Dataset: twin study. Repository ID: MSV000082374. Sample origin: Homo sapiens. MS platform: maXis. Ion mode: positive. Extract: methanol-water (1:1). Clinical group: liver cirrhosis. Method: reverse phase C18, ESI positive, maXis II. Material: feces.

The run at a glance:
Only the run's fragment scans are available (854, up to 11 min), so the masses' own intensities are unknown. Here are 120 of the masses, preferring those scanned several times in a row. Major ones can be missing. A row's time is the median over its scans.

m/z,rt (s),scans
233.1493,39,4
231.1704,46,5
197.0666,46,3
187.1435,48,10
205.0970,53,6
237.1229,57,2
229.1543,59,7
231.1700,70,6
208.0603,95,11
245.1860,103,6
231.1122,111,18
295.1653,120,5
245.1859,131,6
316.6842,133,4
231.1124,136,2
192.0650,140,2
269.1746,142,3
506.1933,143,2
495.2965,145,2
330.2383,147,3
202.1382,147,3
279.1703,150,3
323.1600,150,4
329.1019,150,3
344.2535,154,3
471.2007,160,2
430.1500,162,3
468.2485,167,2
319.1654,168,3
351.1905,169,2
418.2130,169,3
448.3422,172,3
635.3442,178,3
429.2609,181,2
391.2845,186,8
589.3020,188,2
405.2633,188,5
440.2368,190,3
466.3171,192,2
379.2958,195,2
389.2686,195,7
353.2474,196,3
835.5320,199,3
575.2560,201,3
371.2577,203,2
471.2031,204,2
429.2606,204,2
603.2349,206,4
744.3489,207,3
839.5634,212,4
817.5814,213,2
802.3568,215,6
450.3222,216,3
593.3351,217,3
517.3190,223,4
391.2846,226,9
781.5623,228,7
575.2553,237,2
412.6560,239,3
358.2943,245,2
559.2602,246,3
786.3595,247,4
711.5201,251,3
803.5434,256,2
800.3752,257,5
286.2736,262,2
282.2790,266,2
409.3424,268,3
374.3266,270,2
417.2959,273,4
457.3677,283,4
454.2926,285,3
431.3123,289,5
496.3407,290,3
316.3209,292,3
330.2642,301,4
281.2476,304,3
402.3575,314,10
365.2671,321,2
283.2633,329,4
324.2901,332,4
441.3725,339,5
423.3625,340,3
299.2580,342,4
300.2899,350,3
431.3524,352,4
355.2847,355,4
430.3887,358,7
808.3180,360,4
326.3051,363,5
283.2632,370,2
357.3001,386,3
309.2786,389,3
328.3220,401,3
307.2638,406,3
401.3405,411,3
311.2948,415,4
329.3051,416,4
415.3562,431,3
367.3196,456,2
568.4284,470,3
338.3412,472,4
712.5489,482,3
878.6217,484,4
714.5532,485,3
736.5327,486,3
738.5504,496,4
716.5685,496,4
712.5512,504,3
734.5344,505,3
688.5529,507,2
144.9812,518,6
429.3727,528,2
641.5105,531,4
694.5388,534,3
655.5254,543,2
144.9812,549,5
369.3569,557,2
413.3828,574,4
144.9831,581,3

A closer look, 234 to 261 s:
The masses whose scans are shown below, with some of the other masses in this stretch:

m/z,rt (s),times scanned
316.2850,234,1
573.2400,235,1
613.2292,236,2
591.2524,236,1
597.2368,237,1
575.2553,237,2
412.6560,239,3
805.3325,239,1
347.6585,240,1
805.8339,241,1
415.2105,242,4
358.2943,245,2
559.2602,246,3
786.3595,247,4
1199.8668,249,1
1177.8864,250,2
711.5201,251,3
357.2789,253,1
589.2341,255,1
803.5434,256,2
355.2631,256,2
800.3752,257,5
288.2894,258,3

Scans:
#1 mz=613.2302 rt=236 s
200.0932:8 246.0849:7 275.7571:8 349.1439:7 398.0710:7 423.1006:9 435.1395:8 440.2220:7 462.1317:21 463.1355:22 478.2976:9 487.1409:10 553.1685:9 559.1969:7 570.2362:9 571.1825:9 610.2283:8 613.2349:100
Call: Losses from the precursor: C3H6 to 571.1825, 3 H2O to 559.1969. Formula: undetermined. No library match.

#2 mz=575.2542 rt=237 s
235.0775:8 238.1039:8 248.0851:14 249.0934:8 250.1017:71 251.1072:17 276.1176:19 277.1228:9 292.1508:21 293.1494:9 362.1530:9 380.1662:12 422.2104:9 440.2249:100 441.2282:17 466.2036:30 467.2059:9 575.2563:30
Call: [M+H]+ of C33H35FN2O6: para-Hydroxyatorvastatin, CC(C)c1c(C(=O)Nc2ccc(O)cc2)c(-c2ccccc2)c(-c2ccc(F)cc2)n1CCC(O)CC(O)CC(=O)O, or an isomer much like it. (p = 0.94). Class: Pyrroles.
Peak formulas, by exact mass:
  575.2563 C33H36FN2O6+ precursor
  466.2036 C30H27FN2O2+•
  440.2249 C29H29FN2O+•
  380.1662 C26H21FN2+•
  293.1494 C12H22FN2O5+
  276.1176 C19H15FN+
  250.1017 C17H13FN+
  248.0851 C17H11FN+
Structure candidates for C33H35FN2O6 [M+H]+, most likely first:
  para-Hydroxyatorvastatin, CC(C)c1c(C(=O)Nc2ccc(O)cc2)c(-c2ccccc2)c(-c2ccc(F)cc2)n1CCC(O)CC(O)CC(=O)O: 0.40
  ortho-Hydroxyatorvastatin, CC(C)c1c(C(=O)Nc2ccccc2O)c(-c2ccccc2)c(-c2ccc(F)cc2)n1CCC(O)CC(O)CC(=O)O: 0.12
  something else: 0.48

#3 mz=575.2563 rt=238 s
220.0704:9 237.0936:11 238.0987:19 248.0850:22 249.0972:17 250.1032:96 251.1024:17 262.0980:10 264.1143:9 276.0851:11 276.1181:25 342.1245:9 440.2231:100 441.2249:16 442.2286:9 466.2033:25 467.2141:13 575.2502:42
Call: [M+H]+ of C33H35FN2O6; a weak lead is ortho-Hydroxyatorvastatin, CC(C)c1c(C(=O)Nc2ccccc2O)c(-c2ccccc2)c(-c2ccc(F)cc2)n1CCC(O)CC(O)CC(=O)O or something close to it. A better scan would help confirm this. (p = 0.67).
Peak formulas, by exact mass:
  575.2502 C33H36FN2O6+ precursor
  467.2141 C26H31N2O6+ (C7H5F lost)
  466.2033 C30H27FN2O2+•
  276.0851 C14H14NO5+
  248.0850 C17H11FN+
  238.0987 C13H15FO3+•
  237.0936 C16H12FN+•
Structure candidates for C33H35FN2O6 [M+H]+, most likely first:
  ortho-Hydroxyatorvastatin, CC(C)c1c(C(=O)Nc2ccccc2O)c(-c2ccccc2)c(-c2ccc(F)cc2)n1CCC(O)CC(O)CC(=O)O: 0.24
  para-Hydroxyatorvastatin, CC(C)c1c(C(=O)Nc2ccc(O)cc2)c(-c2ccccc2)c(-c2ccc(F)cc2)n1CCC(O)CC(O)CC(=O)O: 0.23
  CC(C)c1c(C(=O)Nc2cccc(O)c2)c(-c2ccccc2)c(-c2ccc(F)cc2)n1CCC(O)CC(O)CC(=O)O: 0.03
  something else: 0.50

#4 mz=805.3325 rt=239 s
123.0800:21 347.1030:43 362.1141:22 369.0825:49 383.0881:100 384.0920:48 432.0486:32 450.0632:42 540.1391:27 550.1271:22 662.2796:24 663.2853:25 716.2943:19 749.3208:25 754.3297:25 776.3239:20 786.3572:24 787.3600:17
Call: Small ions: 123.0800 C8H11O+. Formula: undetermined. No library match.

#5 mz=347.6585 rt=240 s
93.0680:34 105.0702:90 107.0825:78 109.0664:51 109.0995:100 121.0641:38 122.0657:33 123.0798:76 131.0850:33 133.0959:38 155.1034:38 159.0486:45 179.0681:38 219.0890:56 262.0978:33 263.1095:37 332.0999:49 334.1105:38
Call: Small ions: 131.0850 C10H11+, 123.0798 C8H11O+, 121.0641 C8H9O+. Formula: undetermined. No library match.

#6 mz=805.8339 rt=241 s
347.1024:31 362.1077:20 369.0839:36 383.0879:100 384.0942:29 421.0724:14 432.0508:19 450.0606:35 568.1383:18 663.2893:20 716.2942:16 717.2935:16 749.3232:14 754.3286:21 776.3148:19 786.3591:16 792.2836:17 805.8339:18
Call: Formula: undetermined. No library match.

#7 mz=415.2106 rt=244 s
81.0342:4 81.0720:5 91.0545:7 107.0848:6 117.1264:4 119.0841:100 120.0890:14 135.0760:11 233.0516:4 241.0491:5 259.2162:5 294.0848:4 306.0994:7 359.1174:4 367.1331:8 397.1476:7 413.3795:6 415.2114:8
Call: Likely formula C24H30O6 ([M+H]+, ion C24H31O6+). (p = 0.72).
Peak formulas, by exact mass:
  415.2114 C24H31O6+ precursor
  241.0491 C14H9O4+ (C10H22O2 lost)
  119.0841 C9H11+
  117.1264 C7H17O+
  107.0848 C8H11+
  91.0545 C7H7+

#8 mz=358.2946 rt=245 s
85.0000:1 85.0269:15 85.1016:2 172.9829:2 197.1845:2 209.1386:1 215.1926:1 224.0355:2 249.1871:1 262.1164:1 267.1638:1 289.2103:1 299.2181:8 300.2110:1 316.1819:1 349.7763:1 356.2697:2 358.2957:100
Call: Formula: undetermined. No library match.

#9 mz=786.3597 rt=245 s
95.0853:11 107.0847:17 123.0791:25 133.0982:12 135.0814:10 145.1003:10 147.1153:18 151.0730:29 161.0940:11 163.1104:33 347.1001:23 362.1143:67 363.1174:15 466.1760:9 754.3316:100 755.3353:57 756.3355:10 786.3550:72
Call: [M+H]+ of C43H51N3O11. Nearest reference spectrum Rifaximin, COC1C=COC2(C)Oc3c(C)c(O)c4c(O)c(c5c(nc6cc(C)ccn65)c4c3C2=O)NC(=O)C(C)=CC=CC(C)C(O)C(C)C(O)C(C)C(OC(C)=O)C1C; the fit is partial, so an isomer is as likely. Belongs to Phenylpropanoids and polyketides / Macrolactams.
Peak formulas, by exact mass:
  786.3550 C43H52N3O11+ precursor
  754.3316 C42H48N3O10+ (CH4O lost)
  362.1143 C22H18O5+•
  347.1001 C20H15N2O4+
  163.1104 C11H15O+
  161.0940 C9H11N3+•
  151.0730 C7H9N3O+•
  147.1153 C11H15+
  145.1003 C11H13+
  123.0791 C8H11O+
  107.0847 C8H11+
  95.0853 C7H11+

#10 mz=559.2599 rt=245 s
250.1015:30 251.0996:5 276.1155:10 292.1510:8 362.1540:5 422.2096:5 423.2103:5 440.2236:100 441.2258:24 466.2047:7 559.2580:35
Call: Likely formula C33H35FN2O5 ([M+H]+, ion C33H36FN2O5+). (p = 0.97). Class: Pyrroles.
Peak formulas, by exact mass:
  559.2580 C33H36FN2O5+ precursor
  423.2103 C30H28FO+ (C3H8N2O4 lost)
  362.1540 C23H21FNO2+ (C10H15NO3 lost)
  250.1015 C17H13FN+

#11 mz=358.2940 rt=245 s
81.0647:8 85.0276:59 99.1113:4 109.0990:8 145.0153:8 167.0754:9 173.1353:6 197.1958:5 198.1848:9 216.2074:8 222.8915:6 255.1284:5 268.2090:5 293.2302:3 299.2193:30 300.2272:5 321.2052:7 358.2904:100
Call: Losses from the precursor: C3H9N to 299.2193. Small ions: 85.0276 C4H5O2+. Tentative formulas, best first: C20H40NO4+ 0.47. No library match.

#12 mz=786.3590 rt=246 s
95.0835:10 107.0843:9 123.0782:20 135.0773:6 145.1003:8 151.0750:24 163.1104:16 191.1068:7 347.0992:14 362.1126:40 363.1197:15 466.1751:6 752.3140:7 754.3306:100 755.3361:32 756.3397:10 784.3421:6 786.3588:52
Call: [M+H]+ of C43H51N3O11: Rifaximin, COC1C=COC2(C)Oc3c(C)c(O)c4c(O)c(c5c(nc6cc(C)ccn65)c4c3C2=O)NC(=O)C(C)=CC=CC(C)C(O)C(C)C(O)C(C)C(OC(C)=O)C1C, or an isomer much like it. (p = 0.96).
Peak formulas, by exact mass:
  786.3588 C43H52N3O11+ precursor
  754.3306 C42H48N3O10+ (CH4O lost)
  752.3140 C42H46N3O10+
  363.1197 C20H17N3O4+•
  362.1126 C20H16N3O4+
  347.0992 C17H17NO7+•
  163.1104 C11H15O+
  151.0750 C9H11O2+
  145.1003 C11H13+
  123.0782 C6H9N3+•
  107.0843 C8H11+
Structure candidates for C43H51N3O11 [M+H]+, most likely first:
  Rifaximin, COC1C=COC2(C)Oc3c(C)c(O)c4c(O)c(c5c(nc6cc(C)ccn65)c4c3C2=O)NC(=O)C(C)=CC=CC(C)C(O)C(C)C(O)C(C)C(OC(C)=O)C1C: 0.47
  COC1C=COC2(C)Oc3c(C)c(O)c4c(c3C2=O)C(=N)C(Nc2ccccc2)=C(NC(=O)C(C)=CC=CC(C)C(O)C(C)C(O)C(C)C(OC(C)=O)C1C)C4=O: 0.18
  CCc1ccn2c(c1)nc1c3c4c5cc(O)c3c(O)c(c12)NC(=O)C(C)=CC=CC(C)C(O)C(C)C(O)C(C)C(OC(C)=O)C(C)C(OC)C=COC(C)(O5)C4=O: 0.04
  something else: 0.31

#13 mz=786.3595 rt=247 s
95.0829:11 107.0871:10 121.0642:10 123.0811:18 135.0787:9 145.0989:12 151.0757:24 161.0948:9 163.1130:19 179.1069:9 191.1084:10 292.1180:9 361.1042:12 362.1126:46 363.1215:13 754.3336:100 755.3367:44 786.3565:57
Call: Ion formula C43H52N3O11+; adduct and structure open.

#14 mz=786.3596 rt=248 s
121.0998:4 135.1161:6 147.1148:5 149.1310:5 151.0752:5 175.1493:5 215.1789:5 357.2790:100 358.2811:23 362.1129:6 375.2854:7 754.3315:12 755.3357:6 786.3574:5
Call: Tentative composition C43H52N3O11+.

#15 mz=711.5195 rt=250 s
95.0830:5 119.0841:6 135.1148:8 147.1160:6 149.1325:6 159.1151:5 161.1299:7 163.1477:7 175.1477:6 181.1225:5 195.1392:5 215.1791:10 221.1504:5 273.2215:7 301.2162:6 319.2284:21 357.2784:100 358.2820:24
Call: Small ions: 163.1477 C12H19+, 147.1160 C11H15+. Formula: undetermined. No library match.

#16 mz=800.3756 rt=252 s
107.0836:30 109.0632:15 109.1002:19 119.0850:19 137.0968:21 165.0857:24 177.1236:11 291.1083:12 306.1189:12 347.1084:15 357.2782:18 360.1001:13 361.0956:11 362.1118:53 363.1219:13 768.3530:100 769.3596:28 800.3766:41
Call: Likely formula C44H53N3O11 ([M+H]+, ion C44H54N3O11+). (p = 0.76). Class: Macrolactams.
Peak formulas, by exact mass:
  800.3766 C44H54N3O11+ precursor
  363.1219 C22H19O5+
  362.1118 C20H16N3O4+
  361.0956 C24H13N2O2+
  360.1001 C25H14NO2+
  357.2782 C24H37O2+
  347.1084 C16H17N3O6+•
  306.1189 C15H18N2O5+•
  291.1083 C15H17NO5+•
  165.0857 C5H13N2O4+
  119.0850 C9H11+
  109.1002 C8H13+
  109.0632 C5H7N3+•
Structure candidates for C44H53N3O11 [M+H]+, most likely first:
  COC1C=COC2(C)COc3c(C)c(O)c4c(O)c(c5c(nc6cc(C)ccn65)c4c3C2=O)NC(=O)C(C)=CC=CC(C)C(O)C(C)C(O)C(C)C(OC(C)=O)C1C: 0.22
  CCC(=O)OC1C(C)C(O)C(C)C=CC=C(C)C(=O)Nc2c(O)c3c(O)c(C)c4c(c3c3nc5cc(C)ccn5c23)C(=O)C(C)(OC=CC(OC)C(C)C(O)C1C)O4 (in silico): 0.03
  something else: 0.75

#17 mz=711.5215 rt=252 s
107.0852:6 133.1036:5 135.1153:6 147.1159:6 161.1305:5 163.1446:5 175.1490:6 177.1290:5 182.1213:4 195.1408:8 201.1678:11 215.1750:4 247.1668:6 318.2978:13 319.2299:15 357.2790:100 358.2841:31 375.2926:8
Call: Small ions: 147.1159 C11H15+, 107.0852 C8H11+. Formula: undetermined. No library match.

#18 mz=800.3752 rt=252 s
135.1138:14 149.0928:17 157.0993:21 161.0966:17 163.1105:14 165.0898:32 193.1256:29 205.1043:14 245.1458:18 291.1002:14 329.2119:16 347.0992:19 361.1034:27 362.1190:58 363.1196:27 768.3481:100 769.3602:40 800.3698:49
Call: Likely formula C44H53N3O11 ([M+H]+, ion C44H54N3O11+). A better scan would help confirm this. (p = 0.71).
Peak formulas, by exact mass:
  800.3698 C44H54N3O11+ precursor
  768.3481 C43H50N3O10+ (CH4O lost)
  361.1034 C20H15N3O4+•
  347.0992 C17H17NO7+•
  329.2119 C24H27N+•
  291.1002 C19H15O3+
  165.0898 C10H13O2+
  163.1105 C11H15O+
Structure candidates for C44H53N3O11 [M+H]+, most likely first:
  COC1C=COC2(C)COc3c(C)c(O)c4c(O)c(c5c(nc6cc(C)ccn65)c4c3C2=O)NC(=O)C(C)=CC=CC(C)C(O)C(C)C(O)C(C)C(OC(C)=O)C1C: 0.14
  something else: 0.86

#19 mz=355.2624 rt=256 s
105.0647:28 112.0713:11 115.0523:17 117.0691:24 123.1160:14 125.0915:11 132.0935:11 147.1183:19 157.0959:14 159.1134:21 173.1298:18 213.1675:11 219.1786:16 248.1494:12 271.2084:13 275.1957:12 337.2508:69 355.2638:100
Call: Losses from the precursor: H2O to 337.2508. Small ions: 123.1160 C9H15+, 117.0691 C9H9+. Formula: undetermined. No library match.

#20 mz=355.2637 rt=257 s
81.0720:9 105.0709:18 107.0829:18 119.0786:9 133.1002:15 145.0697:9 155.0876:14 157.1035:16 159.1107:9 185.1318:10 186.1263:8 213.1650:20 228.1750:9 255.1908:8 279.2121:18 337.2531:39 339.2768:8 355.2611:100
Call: Tentative composition C24H35O2+. A better scan would help confirm this.

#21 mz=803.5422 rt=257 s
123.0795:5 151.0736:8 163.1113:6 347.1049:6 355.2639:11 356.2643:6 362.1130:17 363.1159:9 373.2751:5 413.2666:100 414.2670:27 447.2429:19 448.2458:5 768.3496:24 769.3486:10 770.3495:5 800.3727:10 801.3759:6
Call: Ion formula C48H76NaO8+; adduct and structure open. (p = 0.99).
Peak formulas, by exact mass:
  413.2666 C26H37O4+
  362.1130 C22H18O5+•
  163.1113 C11H15O+
  123.0795 C8H11O+

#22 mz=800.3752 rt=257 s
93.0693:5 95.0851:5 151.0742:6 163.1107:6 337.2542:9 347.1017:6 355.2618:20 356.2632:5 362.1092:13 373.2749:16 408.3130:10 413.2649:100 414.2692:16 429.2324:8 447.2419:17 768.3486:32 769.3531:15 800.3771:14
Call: Tentative composition C44H54N3O11+. A better scan would help confirm this. (p = 0.72).
Peak formulas, by exact mass:
  800.3771 C44H54N3O11+ precursor
  447.2419 C31H31N2O+
  429.2324 C18H37O11+
  413.2649 C24H35N3O3+•
  408.3130 C27H40N2O+•
  373.2749 C27H35N+•
  362.1092 C17H18N2O7+•
  355.2618 C24H35O2+
  347.1017 C20H15N2O4+
  163.1107 C11H15O+
  151.0742 C9H11O2+
  95.0851 C7H11+
  93.0693 C7H9+
Structure candidates for C44H53N3O11 [M+H]+, most likely first:
  COC1C=COC2(C)COc3c(C)c(O)c4c(O)c(c5c(nc6cc(C)ccn65)c4c3C2=O)NC(=O)C(C)=CC=CC(C)C(O)C(C)C(O)C(C)C(OC(C)=O)C1C: 0.14
  something else: 0.86

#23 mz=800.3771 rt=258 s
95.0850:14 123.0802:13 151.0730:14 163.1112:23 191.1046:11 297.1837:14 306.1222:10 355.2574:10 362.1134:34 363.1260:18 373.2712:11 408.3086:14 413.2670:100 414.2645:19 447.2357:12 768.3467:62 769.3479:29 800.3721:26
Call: Tentative composition C44H54N3O11+. A better scan would help confirm this. (p = 0.53).
Peak formulas, by exact mass:
  800.3721 C44H54N3O11+ precursor
  768.3467 C43H50N3O10+ (CH4O lost)
  447.2357 C25H35O7+
  414.2645 C28H34N2O+•
  413.2670 C26H37O4+
  408.3086 C24H42NO4+
  373.2712 C24H37O3+
  363.1260 C15H23O10+
  362.1134 C22H18O5+•
  355.2574 C19H35N2O4+
  306.1222 C18H16N3O2+
  297.1837 C20H25O2+
  191.1046 C10H13N3O+•
  163.1112 C11H15O+
  151.0730 C7H9N3O+•
  123.0802 C8H11O+
  95.0850 C7H11+
Structure candidates for C44H53N3O11 [M+H]+, most likely first:
  COC1C=COC2(C)COc3c(C)c(O)c4c(O)c(c5c(nc6cc(C)ccn65)c4c3C2=O)NC(=O)C(C)=CC=CC(C)C(O)C(C)C(O)C(C)C(OC(C)=O)C1C: 0.10
  something else: 0.90

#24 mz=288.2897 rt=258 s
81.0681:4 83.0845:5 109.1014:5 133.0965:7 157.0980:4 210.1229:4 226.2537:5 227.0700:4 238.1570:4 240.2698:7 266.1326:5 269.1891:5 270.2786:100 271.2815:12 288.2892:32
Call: Likely formula C17H37NO2 ([M+H]+, ion C17H38NO2+). (p = 0.77).
Peak formulas, by exact mass:
  288.2892 C17H38NO2+ precursor
  270.2786 C17H36NO+ (H2O lost)
  109.1014 C8H13+
  83.0845 C6H11+

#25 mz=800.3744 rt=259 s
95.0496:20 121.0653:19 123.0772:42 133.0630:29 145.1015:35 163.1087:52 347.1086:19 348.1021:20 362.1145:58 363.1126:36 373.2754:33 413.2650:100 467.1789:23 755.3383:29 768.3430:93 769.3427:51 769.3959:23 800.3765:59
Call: Formula: undetermined. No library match.

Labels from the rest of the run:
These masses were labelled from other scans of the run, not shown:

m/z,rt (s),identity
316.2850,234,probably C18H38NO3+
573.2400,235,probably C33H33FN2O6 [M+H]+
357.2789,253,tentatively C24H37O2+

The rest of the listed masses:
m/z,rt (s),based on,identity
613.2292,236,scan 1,unknown
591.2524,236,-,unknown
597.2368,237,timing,probably [M+Na]+ of the molecule that gives 575.2553 (para-Hydroxyatorvastatin or an isomer)
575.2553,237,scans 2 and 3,"para-Hydroxyatorvastatin or an isomer, C33H35FN2O6 [M+H]+"
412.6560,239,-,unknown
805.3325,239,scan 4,unknown
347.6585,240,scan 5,unknown
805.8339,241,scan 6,unknown
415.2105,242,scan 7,probably C24H30O6 [M+H]+
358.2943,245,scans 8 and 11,unknown
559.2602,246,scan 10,probably C33H35FN2O5 [M+H]+
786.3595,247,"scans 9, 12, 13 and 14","Rifaximin or an isomer, C43H51N3O11 [M+H]+"
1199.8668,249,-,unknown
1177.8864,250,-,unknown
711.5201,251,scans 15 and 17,unknown
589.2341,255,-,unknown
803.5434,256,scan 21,C48H76NaO8+
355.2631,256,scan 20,tentatively C24H35O2+
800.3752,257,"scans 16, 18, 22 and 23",probably C44H53N3O11 [M+H]+
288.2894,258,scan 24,probably C17H37NO2 [M+H]+

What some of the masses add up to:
- At 237 s, 2 masses probably come from one molecule, para-Hydroxyatorvastatin or an isomer (C33H35FN2O6): 575.2553 [M+H]+ and 597.2368 [M+Na]+.